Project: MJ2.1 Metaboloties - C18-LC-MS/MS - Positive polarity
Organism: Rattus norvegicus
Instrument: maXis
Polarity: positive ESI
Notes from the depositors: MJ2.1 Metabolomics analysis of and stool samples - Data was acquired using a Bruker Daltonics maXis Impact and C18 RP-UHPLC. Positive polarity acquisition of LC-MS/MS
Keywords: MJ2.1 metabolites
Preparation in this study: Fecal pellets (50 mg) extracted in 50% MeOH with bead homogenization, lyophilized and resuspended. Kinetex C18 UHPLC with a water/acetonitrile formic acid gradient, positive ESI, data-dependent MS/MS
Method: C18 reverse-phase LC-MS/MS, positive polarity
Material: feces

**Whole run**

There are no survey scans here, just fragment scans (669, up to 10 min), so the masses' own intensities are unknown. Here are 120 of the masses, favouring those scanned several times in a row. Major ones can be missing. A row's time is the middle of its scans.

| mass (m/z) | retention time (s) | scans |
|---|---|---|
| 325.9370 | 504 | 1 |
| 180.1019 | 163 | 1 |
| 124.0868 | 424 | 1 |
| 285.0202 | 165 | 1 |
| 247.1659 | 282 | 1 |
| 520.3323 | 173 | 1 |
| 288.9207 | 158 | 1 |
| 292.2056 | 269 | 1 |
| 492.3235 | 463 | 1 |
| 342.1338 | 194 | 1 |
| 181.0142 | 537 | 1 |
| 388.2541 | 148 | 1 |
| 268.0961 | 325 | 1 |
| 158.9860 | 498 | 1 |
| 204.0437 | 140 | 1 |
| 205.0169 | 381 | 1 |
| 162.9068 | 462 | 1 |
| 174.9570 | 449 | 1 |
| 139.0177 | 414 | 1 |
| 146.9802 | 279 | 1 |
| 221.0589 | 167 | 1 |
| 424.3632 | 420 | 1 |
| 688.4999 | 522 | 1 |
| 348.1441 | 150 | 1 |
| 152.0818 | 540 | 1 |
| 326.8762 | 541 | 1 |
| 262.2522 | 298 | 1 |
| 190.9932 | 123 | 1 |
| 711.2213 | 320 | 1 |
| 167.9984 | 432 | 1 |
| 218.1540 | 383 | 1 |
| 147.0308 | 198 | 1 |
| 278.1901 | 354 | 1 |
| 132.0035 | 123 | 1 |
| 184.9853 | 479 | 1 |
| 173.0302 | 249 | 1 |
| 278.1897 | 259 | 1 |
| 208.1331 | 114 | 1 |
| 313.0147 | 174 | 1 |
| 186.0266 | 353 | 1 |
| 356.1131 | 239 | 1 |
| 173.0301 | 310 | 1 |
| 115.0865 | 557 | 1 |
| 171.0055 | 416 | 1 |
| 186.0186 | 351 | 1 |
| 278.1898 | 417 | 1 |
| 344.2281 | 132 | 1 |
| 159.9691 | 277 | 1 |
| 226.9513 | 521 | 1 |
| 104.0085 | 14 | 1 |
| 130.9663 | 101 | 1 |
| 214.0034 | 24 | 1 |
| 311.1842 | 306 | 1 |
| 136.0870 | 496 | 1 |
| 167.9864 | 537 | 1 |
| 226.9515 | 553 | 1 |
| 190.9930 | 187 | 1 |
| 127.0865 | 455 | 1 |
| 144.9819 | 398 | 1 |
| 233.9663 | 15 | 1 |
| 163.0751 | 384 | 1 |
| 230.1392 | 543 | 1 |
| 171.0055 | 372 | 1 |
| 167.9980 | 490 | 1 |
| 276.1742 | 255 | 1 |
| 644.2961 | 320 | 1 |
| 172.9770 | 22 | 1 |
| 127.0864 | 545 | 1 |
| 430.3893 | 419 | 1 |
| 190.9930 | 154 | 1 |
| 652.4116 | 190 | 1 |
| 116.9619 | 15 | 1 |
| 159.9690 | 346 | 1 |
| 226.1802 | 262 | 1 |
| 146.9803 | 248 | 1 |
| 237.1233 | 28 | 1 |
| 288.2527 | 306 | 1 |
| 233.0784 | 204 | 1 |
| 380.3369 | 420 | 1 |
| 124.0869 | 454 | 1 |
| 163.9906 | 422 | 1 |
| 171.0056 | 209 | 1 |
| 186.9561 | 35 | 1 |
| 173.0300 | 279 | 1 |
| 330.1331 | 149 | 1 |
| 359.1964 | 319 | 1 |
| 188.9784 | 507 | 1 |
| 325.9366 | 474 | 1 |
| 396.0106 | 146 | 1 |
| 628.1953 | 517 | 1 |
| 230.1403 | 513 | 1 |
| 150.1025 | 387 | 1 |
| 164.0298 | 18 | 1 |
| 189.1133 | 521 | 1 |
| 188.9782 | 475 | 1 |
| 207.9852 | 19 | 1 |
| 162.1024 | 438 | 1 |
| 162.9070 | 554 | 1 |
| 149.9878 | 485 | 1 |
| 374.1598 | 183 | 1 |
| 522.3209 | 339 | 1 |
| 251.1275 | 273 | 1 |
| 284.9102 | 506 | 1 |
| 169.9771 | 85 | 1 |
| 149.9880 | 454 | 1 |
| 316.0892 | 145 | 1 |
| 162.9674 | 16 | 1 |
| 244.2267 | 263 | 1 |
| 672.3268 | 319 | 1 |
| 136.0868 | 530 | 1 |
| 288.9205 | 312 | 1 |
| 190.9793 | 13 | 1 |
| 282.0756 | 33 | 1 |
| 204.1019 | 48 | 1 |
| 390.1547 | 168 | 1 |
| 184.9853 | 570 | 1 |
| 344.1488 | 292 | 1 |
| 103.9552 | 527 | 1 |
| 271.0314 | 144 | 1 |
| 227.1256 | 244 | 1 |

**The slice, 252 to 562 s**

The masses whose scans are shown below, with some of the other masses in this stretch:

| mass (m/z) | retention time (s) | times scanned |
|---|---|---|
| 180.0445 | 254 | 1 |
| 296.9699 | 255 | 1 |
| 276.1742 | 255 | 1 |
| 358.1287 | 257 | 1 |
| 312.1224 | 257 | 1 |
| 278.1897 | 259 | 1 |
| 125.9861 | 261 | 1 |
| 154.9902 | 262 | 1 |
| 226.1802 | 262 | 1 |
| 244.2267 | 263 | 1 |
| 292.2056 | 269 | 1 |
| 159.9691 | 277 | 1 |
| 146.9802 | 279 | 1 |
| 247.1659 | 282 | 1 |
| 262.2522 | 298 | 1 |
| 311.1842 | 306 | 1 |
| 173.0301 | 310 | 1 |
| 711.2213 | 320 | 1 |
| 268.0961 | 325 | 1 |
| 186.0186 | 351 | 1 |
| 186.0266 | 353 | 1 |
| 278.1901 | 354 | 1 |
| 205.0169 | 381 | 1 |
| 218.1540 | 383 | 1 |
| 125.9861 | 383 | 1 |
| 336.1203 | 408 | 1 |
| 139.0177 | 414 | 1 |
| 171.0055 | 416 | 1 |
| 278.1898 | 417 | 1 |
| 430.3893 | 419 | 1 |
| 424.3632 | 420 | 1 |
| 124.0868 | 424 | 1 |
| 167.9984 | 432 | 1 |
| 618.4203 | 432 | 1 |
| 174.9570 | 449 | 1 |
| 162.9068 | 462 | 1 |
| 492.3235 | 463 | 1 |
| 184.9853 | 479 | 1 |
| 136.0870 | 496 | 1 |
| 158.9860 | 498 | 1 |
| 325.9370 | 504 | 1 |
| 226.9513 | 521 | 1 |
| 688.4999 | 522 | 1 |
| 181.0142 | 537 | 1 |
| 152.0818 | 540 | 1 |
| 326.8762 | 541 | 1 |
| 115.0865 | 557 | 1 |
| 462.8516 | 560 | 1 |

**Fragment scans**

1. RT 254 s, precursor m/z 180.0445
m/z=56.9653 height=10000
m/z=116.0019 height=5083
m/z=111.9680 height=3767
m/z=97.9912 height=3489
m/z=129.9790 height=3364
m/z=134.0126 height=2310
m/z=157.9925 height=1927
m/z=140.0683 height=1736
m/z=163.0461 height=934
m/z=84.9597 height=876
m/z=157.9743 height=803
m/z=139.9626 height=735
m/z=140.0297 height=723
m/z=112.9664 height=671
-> Reads as calcium adduct ion (CaC6H10N3O+). Estimated probability 0.52.

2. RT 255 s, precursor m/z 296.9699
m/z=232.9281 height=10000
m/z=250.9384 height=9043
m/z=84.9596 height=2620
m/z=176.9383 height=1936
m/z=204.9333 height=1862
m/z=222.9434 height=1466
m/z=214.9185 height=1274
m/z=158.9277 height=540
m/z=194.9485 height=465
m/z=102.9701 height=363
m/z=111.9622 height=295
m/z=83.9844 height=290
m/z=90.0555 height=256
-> Likely inorganic or metal-containing ion. Estimated probability 0.80.

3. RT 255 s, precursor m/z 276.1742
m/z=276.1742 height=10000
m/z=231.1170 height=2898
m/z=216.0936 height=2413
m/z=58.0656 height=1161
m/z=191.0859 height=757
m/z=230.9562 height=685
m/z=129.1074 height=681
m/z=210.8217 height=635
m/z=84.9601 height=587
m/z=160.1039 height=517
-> Mass differences fit C2H7N to 231.1170. Tentatively cyclobenzaprine, CN(C)CCC=C1c2ccccc2C=Cc2ccccc21 (C20H21N, [M+H]+). Estimated probability 0.61.
Ranked candidates for C20H21N [M+H]+:
cyclobenzaprine, CN(C)CCC=C1c2ccccc2C=Cc2ccccc21, p=61%
something else, p=39%

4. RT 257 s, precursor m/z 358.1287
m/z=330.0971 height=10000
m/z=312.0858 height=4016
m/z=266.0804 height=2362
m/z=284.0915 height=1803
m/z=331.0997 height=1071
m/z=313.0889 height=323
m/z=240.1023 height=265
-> Mass differences fit C2H4 to 330.0971. Ion C19H20NO6+, likely [M+H]+ of C19H19NO6; structure open. Estimated probability 0.88.
Ranked candidates for C19H19NO6 [M+H]+:
CCOC(=O)c1cn2c(cc1=O)-c1cc3c(cc1CC2)OCC(O)CO3, p=10%
something else, p=90%

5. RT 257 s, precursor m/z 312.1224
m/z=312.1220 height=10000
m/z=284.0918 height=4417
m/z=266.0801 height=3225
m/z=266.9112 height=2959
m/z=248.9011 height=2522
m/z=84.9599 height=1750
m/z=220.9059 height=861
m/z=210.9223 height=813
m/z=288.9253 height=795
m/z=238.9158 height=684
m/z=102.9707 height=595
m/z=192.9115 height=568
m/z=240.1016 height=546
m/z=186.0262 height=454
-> Mass differences fit C2H4 to 284.0918, C2H6O to 266.0801. Ion formula C18H18NO4+; adduct and structure open.

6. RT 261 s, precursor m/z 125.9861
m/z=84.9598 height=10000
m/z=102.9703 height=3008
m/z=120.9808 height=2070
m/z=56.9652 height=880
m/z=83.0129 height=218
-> Reads as calcium adduct ion (CaC3H4NO2+). Estimated probability 0.65.

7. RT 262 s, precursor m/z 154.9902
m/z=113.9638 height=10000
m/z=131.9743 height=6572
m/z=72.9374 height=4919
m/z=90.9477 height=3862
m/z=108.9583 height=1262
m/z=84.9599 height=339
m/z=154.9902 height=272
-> Likely inorganic or metal-containing ion. Estimated probability 0.80.

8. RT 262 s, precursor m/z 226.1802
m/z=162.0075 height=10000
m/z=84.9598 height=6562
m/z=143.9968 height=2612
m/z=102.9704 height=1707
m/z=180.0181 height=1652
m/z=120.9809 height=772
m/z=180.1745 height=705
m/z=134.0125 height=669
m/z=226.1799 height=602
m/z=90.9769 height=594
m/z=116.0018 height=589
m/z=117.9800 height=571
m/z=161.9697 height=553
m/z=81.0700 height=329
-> Ion formula probably C13H24NO2+. A better scan would help confirm this. Much of the strong signal is not assigned to this ion.

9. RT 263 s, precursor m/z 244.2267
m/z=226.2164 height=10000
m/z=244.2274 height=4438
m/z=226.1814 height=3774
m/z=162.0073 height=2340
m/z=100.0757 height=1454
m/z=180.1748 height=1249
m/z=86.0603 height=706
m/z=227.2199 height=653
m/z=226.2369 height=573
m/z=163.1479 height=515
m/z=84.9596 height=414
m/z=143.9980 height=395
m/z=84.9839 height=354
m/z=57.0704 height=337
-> Mass differences fit H2O to 226.2164. Ion formula probably C14H30NO2+. A better scan would help confirm this. Estimated probability 0.75.
Ranked candidates for C14H29NO2 [M+H]+:
8-hydroxytetradecanamide, CCCCCCC(O)CCCCCCC(N)=O, p=5%
3-dehydrotetradecasphinganine, CCCCCCCCCCCC(=O)C(N)CO, p=4%
something else, p=91%

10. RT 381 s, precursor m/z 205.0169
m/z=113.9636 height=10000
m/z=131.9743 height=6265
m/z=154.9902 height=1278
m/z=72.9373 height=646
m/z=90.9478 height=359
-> Likely inorganic or metal-containing ion. Estimated probability 0.80.

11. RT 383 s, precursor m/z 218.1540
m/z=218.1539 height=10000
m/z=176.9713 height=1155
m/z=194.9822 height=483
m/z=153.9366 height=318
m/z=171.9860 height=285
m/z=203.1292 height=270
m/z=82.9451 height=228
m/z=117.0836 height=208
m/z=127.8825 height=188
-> Likely inorganic or metal-containing ion. A better scan would help confirm this. Estimated probability 0.78.

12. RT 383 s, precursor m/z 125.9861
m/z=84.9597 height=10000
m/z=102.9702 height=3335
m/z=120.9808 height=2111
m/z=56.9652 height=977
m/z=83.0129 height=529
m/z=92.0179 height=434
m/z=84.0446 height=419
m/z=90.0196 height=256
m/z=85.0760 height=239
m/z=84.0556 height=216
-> Reads as calcium adduct ion (CaC3H4NO2+). Estimated probability 0.65.

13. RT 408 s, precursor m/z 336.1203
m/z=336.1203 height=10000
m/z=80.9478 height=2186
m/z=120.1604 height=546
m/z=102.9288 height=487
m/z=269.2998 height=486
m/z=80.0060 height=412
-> Ion formula probably C18H19NNaO4+. Another ion of the same compound would help confirm this.

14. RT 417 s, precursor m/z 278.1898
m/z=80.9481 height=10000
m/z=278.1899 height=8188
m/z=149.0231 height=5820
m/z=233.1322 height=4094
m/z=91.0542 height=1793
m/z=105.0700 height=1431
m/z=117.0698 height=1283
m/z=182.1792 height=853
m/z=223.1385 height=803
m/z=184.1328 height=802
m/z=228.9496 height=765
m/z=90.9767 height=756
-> Mass differences fit C2H7N to 233.1322. Ion formula C20H24N+; adduct and structure open.

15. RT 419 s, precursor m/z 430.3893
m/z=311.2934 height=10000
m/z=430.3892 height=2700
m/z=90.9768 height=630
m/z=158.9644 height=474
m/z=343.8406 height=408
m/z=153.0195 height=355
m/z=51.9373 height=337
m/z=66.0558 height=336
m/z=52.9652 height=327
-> Tentatively bis(2-hydroxyethyl)-methyl-(2-octadecanoyloxyethyl)azanium, CCCCCCCCCCCCCCCCCC(=O)OCC[N+](C)(CCO)CCO or a related isomer (C25H52NO4, [M]+). Estimated probability 0.51.
Ranked candidates:
bis(2-hydroxyethyl)-methyl-(2-octadecanoyloxyethyl)azanium, CCCCCCCCCCCCCCCCCC(=O)OCC[N+](C)(CCO)CCO as [M]+, p=35%
2-(2-prop-2-enoxyethoxy)ethyl octadecanoate, C=CCOCCOCCOC(=O)CCCCCCCCCCCCCCCCC as [M+NH4]+, p=4%
2-[2-[2-(methylamino)ethoxy]ethoxy]ethyl octadecanoate, CCCCCCCCCCCCCCCCCC(=O)OCCOCCOCCNC as [M+H]+, p=3%
something else, p=58%

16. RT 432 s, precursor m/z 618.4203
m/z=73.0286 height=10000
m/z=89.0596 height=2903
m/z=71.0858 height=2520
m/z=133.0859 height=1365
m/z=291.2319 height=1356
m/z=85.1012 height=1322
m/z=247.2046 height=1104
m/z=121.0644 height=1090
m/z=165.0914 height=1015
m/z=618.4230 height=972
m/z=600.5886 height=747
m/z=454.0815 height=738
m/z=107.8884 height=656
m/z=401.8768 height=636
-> Ion formula probably C32H60NO10+. Estimated probability 0.63.
Ranked candidates for C32H56O10 [M+NH4]+:
CCCCCCCCCc1ccc(OCCOCCOCCOCCOCCOCCOCCOCCOC=O)cc1 (in silico), p=10%
CCCCCCCCCc1ccc(OCCOCCOCCOCCOCCOCCOCCOCCC(=O)O)cc1, p=4%
something else, p=86%

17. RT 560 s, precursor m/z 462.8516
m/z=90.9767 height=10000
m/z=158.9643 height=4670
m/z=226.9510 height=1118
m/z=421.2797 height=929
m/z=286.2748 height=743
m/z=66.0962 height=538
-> Reads as salt cluster ion (C4H8O10Cl2Na6K+). Estimated probability 0.87.

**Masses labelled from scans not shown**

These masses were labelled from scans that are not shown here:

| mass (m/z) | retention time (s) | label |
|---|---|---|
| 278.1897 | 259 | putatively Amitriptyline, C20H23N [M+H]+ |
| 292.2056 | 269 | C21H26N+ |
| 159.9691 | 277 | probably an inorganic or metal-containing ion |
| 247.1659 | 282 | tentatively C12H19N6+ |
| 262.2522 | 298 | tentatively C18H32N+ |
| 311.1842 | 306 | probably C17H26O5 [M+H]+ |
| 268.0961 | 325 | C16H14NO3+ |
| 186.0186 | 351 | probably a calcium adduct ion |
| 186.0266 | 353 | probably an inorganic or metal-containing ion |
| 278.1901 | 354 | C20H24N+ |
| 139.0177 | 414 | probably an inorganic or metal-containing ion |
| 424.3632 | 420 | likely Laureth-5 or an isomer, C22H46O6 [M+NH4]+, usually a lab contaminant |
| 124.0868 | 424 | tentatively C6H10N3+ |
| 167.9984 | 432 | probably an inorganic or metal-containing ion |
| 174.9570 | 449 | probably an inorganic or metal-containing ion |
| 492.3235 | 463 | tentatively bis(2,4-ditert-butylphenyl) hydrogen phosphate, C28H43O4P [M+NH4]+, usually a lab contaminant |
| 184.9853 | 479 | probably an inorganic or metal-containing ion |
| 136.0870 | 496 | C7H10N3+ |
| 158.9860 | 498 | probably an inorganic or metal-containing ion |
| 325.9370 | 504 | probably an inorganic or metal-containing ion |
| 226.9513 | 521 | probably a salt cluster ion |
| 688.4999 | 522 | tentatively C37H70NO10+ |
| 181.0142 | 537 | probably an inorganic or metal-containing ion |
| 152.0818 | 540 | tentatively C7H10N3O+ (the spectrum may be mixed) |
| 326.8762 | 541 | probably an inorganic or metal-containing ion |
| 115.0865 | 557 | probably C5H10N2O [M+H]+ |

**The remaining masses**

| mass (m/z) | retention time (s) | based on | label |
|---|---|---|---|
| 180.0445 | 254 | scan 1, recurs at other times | probably a calcium adduct ion (perhaps background, or a peak's tail) |
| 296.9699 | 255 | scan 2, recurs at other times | probably an inorganic or metal-containing ion (perhaps background, or a peak's tail) |
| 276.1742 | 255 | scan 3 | tentatively cyclobenzaprine, C20H21N [M+H]+ |
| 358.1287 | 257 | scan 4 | probably C19H19NO6 [M+H]+ |
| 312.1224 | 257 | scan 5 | probably C18H18NO4+ |
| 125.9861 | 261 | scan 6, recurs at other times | probably a calcium adduct ion (perhaps background, or a peak's tail) |
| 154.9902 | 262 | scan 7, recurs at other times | probably an inorganic or metal-containing ion (perhaps background, or a peak's tail) |
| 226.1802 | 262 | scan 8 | tentatively C13H24NO2+ (the spectrum may be mixed) |
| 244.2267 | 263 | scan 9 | tentatively C14H30NO2+ |
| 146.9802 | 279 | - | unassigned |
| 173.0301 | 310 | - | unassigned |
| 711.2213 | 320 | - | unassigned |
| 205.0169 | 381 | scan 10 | probably an inorganic or metal-containing ion |
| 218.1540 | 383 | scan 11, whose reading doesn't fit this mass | unassigned |
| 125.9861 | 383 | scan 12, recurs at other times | probably a calcium adduct ion (perhaps background, or a peak's tail) |
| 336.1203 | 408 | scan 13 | tentatively C18H19NNaO4+ |
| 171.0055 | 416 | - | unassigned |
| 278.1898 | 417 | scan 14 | probably C20H24N+ |
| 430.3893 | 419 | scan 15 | tentatively bis(2-hydroxyethyl)-methyl-(2-octadecanoyloxyethyl)azanium or an isomer, C25H52NO4 [M]+, usually a lab contaminant |
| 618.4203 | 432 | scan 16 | tentatively C32H60NO10+ |
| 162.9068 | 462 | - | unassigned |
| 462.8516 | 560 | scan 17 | probably a salt cluster ion |